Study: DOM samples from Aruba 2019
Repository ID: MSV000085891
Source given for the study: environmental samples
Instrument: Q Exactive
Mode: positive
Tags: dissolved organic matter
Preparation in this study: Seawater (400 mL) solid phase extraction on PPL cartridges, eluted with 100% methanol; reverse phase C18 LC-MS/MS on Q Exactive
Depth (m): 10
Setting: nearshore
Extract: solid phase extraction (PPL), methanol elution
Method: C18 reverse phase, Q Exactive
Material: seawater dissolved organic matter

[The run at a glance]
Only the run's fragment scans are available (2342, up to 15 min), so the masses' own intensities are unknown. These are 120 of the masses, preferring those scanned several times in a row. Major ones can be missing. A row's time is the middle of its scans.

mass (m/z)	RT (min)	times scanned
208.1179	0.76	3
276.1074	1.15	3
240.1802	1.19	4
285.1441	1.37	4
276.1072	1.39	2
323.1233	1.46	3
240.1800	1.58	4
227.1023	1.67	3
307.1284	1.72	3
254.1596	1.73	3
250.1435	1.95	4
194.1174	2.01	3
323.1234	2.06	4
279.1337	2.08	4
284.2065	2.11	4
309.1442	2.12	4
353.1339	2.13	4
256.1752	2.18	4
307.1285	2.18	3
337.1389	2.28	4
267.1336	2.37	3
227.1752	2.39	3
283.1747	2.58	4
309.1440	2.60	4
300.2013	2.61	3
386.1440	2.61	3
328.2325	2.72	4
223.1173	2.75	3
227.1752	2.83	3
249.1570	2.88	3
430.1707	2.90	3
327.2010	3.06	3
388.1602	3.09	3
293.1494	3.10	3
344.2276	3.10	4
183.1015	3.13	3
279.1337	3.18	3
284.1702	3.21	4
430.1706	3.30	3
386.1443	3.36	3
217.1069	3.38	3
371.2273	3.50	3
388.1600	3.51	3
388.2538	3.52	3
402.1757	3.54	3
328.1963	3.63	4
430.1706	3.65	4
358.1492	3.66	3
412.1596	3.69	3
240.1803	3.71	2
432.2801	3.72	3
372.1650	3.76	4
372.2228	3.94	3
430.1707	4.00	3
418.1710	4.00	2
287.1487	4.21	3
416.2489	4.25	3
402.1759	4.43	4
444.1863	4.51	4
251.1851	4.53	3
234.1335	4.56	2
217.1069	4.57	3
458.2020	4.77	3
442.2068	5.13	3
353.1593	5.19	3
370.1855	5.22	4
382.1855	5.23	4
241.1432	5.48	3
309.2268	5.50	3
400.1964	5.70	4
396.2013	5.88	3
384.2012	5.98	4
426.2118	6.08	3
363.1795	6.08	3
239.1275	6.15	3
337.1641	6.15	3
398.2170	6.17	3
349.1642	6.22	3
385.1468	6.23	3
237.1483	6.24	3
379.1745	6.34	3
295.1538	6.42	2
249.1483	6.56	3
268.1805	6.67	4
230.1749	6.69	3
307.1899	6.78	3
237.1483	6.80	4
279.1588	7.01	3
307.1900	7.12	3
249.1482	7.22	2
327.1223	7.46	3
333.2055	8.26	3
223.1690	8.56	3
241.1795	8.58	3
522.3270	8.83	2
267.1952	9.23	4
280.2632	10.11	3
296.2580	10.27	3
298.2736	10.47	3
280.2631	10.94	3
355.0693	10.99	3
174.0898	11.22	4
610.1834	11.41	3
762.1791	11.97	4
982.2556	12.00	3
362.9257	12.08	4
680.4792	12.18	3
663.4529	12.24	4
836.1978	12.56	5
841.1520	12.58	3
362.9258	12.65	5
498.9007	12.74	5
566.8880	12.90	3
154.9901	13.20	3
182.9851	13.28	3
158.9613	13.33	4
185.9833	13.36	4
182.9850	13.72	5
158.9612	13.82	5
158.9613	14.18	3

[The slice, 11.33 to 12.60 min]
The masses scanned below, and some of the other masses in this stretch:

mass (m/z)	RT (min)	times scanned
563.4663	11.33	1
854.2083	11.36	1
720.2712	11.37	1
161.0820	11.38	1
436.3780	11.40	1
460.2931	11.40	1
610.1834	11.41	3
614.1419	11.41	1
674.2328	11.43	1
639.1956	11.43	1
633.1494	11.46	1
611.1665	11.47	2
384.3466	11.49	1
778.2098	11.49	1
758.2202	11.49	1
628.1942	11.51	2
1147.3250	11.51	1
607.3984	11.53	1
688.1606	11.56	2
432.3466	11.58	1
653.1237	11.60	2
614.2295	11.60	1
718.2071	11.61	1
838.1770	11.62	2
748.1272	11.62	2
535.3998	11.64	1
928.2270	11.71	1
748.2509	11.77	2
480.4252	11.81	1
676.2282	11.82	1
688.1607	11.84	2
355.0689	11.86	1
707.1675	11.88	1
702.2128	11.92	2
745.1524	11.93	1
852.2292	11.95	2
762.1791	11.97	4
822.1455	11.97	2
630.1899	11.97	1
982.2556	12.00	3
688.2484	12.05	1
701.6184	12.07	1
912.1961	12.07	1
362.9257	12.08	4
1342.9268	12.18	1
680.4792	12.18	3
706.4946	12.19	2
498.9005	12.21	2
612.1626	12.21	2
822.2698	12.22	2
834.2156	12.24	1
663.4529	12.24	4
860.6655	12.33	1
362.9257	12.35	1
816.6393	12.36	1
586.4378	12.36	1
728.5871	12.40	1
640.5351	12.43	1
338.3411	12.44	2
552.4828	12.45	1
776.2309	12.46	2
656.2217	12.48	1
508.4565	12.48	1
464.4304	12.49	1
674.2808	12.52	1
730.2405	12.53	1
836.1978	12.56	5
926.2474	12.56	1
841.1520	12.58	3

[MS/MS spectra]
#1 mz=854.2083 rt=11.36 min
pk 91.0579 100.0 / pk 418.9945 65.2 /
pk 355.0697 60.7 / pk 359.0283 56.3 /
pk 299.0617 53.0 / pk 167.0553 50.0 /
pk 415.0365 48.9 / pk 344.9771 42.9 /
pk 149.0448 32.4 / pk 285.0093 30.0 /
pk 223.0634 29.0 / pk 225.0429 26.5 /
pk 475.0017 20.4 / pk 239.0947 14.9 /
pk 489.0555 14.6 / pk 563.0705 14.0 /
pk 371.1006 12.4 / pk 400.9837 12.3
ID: Reads as siloxane background ion.

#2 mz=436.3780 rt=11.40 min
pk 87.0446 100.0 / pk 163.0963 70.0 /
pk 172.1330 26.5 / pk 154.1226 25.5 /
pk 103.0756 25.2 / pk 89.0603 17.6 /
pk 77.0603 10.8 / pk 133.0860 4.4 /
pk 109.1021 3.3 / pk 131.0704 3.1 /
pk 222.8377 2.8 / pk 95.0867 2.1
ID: C27H50NO3+; most likely C27H49NO3 as [M+H]+. No structure assigned.
Peak formulas, by exact mass:
77.0603: C3H9O2+
87.0446: C4H7O2+
103.0756: C5H11O2+
154.1226: C9H16NO+
172.1330: C9H18NO2+

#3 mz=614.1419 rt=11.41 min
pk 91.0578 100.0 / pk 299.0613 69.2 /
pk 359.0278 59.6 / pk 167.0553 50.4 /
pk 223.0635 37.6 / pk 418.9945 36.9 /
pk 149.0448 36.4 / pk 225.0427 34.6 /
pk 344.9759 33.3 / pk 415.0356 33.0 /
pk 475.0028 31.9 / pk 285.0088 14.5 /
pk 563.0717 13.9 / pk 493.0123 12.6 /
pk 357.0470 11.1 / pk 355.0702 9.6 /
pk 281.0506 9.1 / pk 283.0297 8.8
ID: Reads as siloxane background ion.

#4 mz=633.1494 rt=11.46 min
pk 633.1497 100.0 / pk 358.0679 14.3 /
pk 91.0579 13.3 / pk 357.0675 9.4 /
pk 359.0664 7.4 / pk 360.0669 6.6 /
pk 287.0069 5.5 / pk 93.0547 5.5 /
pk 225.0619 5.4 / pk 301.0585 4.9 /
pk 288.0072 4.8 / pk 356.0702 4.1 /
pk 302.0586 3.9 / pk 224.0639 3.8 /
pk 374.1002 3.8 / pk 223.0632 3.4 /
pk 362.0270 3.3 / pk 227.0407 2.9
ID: Fragments with one fitting formula: 93.0547 C3H9O3+. No confident formula. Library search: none.

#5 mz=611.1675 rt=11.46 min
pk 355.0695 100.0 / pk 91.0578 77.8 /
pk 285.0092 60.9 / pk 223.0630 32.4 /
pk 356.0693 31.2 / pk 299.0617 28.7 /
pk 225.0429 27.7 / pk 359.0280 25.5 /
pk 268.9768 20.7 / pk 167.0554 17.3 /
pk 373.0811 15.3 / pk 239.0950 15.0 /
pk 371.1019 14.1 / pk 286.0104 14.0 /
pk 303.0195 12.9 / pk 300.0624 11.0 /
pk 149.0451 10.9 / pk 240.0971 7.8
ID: Reads as siloxane background ion.

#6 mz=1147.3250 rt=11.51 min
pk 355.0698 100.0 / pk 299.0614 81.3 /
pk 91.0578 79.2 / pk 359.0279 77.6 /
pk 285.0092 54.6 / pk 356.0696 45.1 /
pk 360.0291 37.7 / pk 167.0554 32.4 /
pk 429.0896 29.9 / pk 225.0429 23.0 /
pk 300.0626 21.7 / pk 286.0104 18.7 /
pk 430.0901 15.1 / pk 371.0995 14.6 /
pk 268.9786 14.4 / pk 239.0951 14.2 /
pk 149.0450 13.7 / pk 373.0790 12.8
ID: Reads as siloxane background ion.

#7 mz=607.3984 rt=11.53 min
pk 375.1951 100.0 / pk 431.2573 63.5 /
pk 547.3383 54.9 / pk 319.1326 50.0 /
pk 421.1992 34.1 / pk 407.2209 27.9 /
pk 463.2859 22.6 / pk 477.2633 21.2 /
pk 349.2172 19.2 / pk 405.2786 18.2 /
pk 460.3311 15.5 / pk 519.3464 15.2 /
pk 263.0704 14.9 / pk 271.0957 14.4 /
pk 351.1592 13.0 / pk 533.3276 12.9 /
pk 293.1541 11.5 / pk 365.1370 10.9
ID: C38H55O6+; most likely C38H54O6 as [M+H]+. No structure assigned.
Peak formulas, by exact mass:
263.0704: C17H11O3+
293.1541: C20H21O2+
319.1326: C21H19O3+
349.2172: C24H29O2+
351.1592: C22H23O4+
375.1951: C25H27O3+
405.2786: C28H37O2+
407.2209: C26H31O4+
431.2573: C29H35O3+
463.2859: C30H39O4+
477.2633: C30H37O5+
519.3464: C34H47O4+
533.3276: C34H45O5+

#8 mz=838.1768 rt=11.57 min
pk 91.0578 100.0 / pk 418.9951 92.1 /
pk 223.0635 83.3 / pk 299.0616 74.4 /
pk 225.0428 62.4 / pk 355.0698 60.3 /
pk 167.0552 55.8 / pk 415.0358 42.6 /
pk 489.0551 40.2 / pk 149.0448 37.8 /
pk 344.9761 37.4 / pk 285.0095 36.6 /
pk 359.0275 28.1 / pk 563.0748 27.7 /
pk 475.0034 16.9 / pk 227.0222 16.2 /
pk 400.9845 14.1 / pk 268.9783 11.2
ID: Reads as siloxane background ion.

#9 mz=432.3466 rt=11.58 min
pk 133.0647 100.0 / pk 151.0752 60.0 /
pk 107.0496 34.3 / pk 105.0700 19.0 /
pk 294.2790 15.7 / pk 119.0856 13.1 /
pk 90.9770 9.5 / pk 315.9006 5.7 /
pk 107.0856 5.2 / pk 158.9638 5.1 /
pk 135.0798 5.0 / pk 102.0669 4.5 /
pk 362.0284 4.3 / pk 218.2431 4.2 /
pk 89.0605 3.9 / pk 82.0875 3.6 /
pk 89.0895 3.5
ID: Tentatively CCCCCCCCC=CCCCCCCCC(=O)NC(CO)Cc1ccc(O)cc1 or a related isomer (C27H45NO3, [M+H]+).
Peak formulas, by exact mass:
105.0700: C8H9+
107.0496: C7H7O+
107.0856: C8H11+
119.0856: C9H11+
133.0647: C9H9O+
135.0798: C9H11O+
151.0752: C9H11O2+
294.2790: C19H36NO+

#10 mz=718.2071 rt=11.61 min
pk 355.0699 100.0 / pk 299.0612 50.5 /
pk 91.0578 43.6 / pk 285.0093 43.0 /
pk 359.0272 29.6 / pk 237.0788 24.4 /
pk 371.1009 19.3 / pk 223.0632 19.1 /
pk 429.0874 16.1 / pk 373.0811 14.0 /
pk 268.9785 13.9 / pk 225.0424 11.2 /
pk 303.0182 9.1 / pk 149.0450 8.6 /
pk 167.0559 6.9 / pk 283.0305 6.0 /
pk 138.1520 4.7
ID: Reads as siloxane background ion.

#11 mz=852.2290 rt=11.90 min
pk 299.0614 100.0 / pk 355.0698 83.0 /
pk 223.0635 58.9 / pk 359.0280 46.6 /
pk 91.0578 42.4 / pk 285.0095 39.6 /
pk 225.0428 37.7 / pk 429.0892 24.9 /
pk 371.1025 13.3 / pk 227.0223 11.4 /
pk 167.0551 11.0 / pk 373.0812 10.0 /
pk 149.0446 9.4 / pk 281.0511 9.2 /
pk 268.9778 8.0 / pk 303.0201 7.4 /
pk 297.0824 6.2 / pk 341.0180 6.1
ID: Reads as siloxane background ion.

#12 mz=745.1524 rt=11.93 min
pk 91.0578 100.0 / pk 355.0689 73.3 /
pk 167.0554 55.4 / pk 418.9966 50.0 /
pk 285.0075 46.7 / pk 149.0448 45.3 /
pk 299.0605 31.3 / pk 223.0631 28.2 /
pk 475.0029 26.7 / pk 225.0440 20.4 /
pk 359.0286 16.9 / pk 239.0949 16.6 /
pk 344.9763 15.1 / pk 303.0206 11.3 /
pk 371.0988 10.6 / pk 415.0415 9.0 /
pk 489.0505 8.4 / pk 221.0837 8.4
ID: Reads as siloxane background ion.

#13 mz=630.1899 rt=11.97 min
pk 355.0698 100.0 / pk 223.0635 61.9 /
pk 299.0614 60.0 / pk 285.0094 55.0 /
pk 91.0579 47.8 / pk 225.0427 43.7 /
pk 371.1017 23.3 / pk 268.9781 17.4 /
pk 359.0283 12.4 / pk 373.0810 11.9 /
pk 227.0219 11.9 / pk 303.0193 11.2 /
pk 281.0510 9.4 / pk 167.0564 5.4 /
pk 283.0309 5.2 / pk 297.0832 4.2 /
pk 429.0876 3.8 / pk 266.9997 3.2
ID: Reads as siloxane background ion.

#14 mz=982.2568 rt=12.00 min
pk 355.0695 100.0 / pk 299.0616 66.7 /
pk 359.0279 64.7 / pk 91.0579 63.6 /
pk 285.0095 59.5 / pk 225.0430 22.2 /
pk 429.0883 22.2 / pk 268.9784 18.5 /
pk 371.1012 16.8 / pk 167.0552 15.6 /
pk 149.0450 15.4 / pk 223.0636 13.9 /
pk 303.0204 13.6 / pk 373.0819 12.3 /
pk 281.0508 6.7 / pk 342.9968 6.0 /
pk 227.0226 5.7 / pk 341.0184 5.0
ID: Reads as siloxane background ion.

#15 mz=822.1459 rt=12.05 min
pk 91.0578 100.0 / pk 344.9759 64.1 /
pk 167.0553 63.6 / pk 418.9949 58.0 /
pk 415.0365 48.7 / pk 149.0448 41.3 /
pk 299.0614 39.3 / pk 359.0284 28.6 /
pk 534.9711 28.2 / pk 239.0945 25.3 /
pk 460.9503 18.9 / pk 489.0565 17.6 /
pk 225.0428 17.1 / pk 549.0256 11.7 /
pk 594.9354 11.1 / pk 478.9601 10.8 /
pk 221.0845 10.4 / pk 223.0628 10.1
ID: Reads as siloxane background ion. A better scan would help confirm this.

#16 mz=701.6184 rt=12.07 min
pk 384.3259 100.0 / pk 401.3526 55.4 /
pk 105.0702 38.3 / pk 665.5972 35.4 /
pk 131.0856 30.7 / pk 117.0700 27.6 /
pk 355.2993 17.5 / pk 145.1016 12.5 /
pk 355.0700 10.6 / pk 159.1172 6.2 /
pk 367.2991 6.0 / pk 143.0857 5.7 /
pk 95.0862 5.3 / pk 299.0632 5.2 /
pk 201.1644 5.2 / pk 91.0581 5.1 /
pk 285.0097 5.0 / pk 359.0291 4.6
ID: Tentatively CCCCCCC(O)CCCCCCCCCCC(=O)NCc1cccc(CNC(=O)CCCCCCCCCCC(O)CCCCCC)c1 or a related isomer (C44H80N2O4, [M+H]+). Likely class: Fatty Acyls.
Peak formulas, by exact mass:
95.0862: C7H11+
105.0702: C8H9+
117.0700: C9H9+
131.0856: C10H11+
143.0857: C11H11+
145.1016: C11H13+
159.1172: C12H15+
201.1644: C15H21+
355.2993: C25H39O+
367.2991: C26H39O+
384.3259: C26H42NO+
401.3526: C26H45N2O+
665.5972: C44H77N2O2+

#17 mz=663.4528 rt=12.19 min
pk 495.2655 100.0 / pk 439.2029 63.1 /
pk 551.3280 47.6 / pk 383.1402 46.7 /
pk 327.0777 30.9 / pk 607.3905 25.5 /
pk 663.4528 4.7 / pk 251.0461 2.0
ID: Neutral losses: C4H8 to 607.3905. Candidate ion formulas, none certain: C42H64O4P+, score 0.72. Top candidate: [M+H]+ of C42H63O4P. Assuming C42H64O4P+: fragment formulas: 607.3905 C38H56O4P+, 551.3280 C34H48O4P+, 495.2655 C30H40O4P+, 439.2029 C26H32O4P+, 383.1402 C22H24O4P+, 327.0777 C18H16O4P+. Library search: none.

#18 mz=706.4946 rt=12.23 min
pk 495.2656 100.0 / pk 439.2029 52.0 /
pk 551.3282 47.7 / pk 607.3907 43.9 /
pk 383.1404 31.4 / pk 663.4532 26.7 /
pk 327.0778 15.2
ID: Candidate ion formulas, none certain: C44H69NO4P+, score 0.11. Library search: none.

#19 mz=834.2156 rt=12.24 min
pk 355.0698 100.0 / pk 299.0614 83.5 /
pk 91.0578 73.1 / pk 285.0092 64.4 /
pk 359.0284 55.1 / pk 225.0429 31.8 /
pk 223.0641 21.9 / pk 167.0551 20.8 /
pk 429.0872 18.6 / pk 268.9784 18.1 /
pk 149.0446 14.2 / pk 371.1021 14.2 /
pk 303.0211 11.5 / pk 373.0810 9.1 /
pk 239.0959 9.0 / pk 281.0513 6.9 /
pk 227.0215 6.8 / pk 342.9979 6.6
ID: Reads as siloxane background ion.

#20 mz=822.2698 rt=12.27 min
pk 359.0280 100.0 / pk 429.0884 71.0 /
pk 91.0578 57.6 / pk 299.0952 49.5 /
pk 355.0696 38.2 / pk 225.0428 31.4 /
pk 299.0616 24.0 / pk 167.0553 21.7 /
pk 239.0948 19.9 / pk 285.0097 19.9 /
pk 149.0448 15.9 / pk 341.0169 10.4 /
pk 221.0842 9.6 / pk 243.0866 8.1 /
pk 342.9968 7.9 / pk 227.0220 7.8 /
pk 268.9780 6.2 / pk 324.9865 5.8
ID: Reads as siloxane background ion.

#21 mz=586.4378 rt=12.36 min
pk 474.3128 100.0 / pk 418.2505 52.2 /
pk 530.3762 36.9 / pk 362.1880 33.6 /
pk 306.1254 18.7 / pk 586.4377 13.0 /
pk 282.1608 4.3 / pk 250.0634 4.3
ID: C36H61NO3P+; most likely C36H60NO3P as [M+H]+. No structure assigned.
Possible structures for C36H60NO3P [M+H]+ (probability):
11% CCCCN(CCCC)P(=O)(Oc1ccc(C(C)(C)C)cc1C(C)(C)C)Oc1ccc(C(C)(C)C)cc1C(C)(C)C (in silico)
3% CC(C)(C)c1cc(C(C)(C)C)c(OP(N)(=O)Oc2c(C(C)(C)C)cc(C(C)(C)C)cc2C(C)(C)C)c(C(C)(C)C)c1 (in silico)
86% other
Peak formulas, by exact mass:
250.0634: C12H13NO3P+
306.1254: C16H21NO3P+
362.1880: C20H29NO3P+
418.2505: C24H37NO3P+
474.3128: C28H45NO3P+
530.3762: C32H53NO3P+
586.4377: C36H61NO3P+ (precursor)

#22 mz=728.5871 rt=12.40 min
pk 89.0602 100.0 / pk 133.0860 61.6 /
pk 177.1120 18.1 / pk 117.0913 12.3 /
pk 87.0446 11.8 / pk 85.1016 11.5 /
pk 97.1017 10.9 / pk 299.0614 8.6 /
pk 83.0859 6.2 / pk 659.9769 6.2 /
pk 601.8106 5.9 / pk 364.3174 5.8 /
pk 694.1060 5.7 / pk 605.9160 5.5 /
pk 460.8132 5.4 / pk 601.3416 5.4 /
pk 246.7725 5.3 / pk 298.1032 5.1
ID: Tentatively CCCCCCCCCCCCCCCCCCOCCOCCOCCOCCOCCOCCOCCOCCOCCOCCO or a related isomer (C38H78O11, [M+NH4]+).
Peak formulas, by exact mass:
83.0859: C6H11+
85.1016: C6H13+
87.0446: C4H7O2+
97.1017: C7H13+
117.0913: C6H13O2+

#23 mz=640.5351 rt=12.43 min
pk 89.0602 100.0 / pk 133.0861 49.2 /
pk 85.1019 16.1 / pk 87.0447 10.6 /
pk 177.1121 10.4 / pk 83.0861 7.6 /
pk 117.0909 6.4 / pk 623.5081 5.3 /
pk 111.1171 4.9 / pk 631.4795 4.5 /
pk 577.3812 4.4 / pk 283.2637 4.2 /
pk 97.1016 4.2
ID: Tentatively CCCCCCCCCCCCCCCCCCOCCOCCOCCOCCOCCOCCOCCOCCO or a related isomer (C34H70O9, [M+NH4]+).
Peak formulas, by exact mass:
83.0861: C6H11+
85.1019: C6H13+
87.0447: C4H7O2+
97.1016: C7H13+
111.1171: C8H15+
117.0909: C6H13O2+
283.2637: C18H35O2+
623.5081: C34H71O9+

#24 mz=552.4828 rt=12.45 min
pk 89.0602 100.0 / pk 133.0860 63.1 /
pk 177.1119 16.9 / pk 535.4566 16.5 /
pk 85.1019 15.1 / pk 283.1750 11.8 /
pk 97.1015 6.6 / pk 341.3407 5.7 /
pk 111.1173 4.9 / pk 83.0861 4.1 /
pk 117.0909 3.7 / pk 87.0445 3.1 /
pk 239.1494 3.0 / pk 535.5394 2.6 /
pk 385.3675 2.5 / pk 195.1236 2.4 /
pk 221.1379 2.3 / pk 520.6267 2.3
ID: Likely CCCCCCCCCCCCCCCCCCOCCOCCOCCOCCOCCOCCO or a close isomer (C30H62O7, [M+NH4]+). Likely class: Organooxygen compounds.
Peak formulas, by exact mass:
83.0861: C6H11+
85.1019: C6H13+
97.1015: C7H13+
111.1173: C8H15+
283.1750: C12H27O7+
535.4566: C30H63O7+

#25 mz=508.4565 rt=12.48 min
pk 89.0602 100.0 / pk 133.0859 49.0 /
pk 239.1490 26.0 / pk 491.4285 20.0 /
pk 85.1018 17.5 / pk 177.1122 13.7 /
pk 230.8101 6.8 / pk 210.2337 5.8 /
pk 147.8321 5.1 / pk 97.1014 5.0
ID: Tentatively 2-[2-[2-[2-(2-octadecoxyethoxy)ethoxy]ethoxy]ethoxy]ethanol, CCCCCCCCCCCCCCCCCCOCCOCCOCCOCCOCCO or a related isomer (C28H58O6, [M+NH4]+).
Peak formulas, by exact mass:
85.1018: C6H13+
97.1014: C7H13+
239.1490: C10H23O6+

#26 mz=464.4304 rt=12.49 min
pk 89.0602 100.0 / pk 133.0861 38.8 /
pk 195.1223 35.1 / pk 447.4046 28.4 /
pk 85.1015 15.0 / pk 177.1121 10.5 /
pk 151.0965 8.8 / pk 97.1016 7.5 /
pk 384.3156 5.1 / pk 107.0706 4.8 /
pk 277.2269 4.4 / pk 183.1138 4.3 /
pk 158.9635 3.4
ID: Tentatively 2-[2-[2-(2-octadecoxyethoxy)ethoxy]ethoxy]ethanol, CCCCCCCCCCCCCCCCCCOCCOCCOCCOCCO or a related isomer (C26H54O5, [M+NH4]+). Likely class: Organooxygen compounds.
Peak formulas, by exact mass:
85.1015: C6H13+
97.1016: C7H13+
107.0706: C4H11O3+
151.0965: C6H15O4+
195.1223: C8H19O5+
447.4046: C26H55O5+

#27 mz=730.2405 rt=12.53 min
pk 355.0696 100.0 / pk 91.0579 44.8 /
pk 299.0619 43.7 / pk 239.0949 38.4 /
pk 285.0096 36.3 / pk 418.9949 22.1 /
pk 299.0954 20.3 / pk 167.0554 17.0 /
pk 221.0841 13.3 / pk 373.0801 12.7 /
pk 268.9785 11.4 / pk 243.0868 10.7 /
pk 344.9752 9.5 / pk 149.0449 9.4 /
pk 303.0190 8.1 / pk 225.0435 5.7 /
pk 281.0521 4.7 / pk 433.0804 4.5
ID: Reads as siloxane background ion.

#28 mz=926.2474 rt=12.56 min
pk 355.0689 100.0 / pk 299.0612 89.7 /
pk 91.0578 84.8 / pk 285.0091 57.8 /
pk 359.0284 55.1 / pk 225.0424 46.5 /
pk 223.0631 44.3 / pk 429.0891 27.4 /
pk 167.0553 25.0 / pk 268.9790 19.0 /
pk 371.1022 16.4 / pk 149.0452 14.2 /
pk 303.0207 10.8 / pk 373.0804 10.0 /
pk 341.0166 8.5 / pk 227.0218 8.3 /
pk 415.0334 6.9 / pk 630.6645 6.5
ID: Reads as siloxane background ion.

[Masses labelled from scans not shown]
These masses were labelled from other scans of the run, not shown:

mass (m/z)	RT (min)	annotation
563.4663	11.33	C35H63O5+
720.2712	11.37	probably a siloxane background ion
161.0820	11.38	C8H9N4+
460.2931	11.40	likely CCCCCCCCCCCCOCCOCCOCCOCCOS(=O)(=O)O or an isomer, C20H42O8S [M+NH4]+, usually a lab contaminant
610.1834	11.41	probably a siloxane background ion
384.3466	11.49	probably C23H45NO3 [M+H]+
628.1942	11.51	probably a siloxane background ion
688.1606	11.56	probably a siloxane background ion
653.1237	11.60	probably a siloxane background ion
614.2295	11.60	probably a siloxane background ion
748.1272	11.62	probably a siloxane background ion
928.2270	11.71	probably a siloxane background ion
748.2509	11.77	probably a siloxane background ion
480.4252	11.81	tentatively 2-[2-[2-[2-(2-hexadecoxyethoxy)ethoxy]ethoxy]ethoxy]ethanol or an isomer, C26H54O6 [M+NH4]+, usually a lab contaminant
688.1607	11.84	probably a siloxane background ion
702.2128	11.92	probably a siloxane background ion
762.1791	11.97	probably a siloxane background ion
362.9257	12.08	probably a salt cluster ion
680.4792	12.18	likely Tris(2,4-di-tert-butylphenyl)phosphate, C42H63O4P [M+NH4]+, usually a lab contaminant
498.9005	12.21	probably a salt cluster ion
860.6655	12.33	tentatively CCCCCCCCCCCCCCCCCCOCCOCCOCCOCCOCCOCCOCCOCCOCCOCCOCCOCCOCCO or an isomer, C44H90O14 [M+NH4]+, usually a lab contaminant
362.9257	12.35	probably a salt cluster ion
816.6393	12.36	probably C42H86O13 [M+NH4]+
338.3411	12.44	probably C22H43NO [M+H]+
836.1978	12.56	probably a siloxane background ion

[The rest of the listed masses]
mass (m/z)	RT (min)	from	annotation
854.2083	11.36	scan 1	probably a siloxane background ion
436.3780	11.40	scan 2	probably C27H49NO3 [M+H]+
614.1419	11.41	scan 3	probably a siloxane background ion
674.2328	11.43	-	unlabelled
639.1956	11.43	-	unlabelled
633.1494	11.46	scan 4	unlabelled
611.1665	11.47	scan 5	probably a siloxane background ion
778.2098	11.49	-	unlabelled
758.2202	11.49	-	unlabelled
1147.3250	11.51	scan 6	probably a siloxane background ion
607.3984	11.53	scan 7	probably C38H54O6 [M+H]+
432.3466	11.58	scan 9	tentatively CCCCCCCCC=CCCCCCCCC(=O)NC(CO)Cc1ccc(O)cc1 or an isomer, C27H45NO3 [M+H]+
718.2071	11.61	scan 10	probably a siloxane background ion
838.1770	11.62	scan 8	probably a siloxane background ion
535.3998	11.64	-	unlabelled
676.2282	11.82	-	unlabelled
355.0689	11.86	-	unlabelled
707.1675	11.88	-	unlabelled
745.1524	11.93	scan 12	probably a siloxane background ion
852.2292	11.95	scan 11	probably a siloxane background ion
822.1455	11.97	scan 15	probably a siloxane background ion
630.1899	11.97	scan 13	probably a siloxane background ion
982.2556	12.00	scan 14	probably a siloxane background ion
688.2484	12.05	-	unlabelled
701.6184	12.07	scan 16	tentatively CCCCCCC(O)CCCCCCCCCCC(=O)NCc1cccc(CNC(=O)CCCCCCCCCCC(O)CCCCCC)c1 or an isomer, C44H80N2O4 [M+H]+, usually a lab contaminant
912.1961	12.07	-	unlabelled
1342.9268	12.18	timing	probably [2M+NH4]+ of the molecule that gives 680.4792 (likely Tris(2,4-di-tert-butylphenyl)phosphate), usually a lab contaminant
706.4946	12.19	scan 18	unlabelled
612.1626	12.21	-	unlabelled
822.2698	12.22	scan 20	probably a siloxane background ion
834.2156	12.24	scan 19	probably a siloxane background ion
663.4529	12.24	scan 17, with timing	probably [M+H]+ of the molecule that gives 680.4792 (likely Tris(2,4-di-tert-butylphenyl)phosphate), usually a lab contaminant
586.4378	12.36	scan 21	probably C36H60NO3P [M+H]+
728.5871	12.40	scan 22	tentatively CCCCCCCCCCCCCCCCCCOCCOCCOCCOCCOCCOCCOCCOCCOCCOCCO or an isomer, C38H78O11 [M+NH4]+, usually a lab contaminant
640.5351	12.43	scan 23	tentatively CCCCCCCCCCCCCCCCCCOCCOCCOCCOCCOCCOCCOCCOCCO or an isomer, C34H70O9 [M+NH4]+, usually a lab contaminant
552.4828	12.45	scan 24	likely CCCCCCCCCCCCCCCCCCOCCOCCOCCOCCOCCOCCO or an isomer, C30H62O7 [M+NH4]+, usually a lab contaminant
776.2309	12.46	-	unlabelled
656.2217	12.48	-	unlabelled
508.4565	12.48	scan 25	tentatively 2-[2-[2-[2-(2-octadecoxyethoxy)ethoxy]ethoxy]ethoxy]ethanol or an isomer, C28H58O6 [M+NH4]+, usually a lab contaminant
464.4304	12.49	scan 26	tentatively 2-[2-[2-(2-octadecoxyethoxy)ethoxy]ethoxy]ethanol or an isomer, C26H54O5 [M+NH4]+, usually a lab contaminant
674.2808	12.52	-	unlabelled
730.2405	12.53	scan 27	probably a siloxane background ion
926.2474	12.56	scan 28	probably a siloxane background ion
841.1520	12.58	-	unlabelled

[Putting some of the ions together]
- At 12.18 min, 3 masses probably come from one molecule, likely Tris(2,4-di-tert-butylphenyl)phosphate (C42H63O4P), usually a lab contaminant: 680.4792 [M+NH4]+, 663.4529 [M+H]+ and 1342.9268 [2M+NH4]+.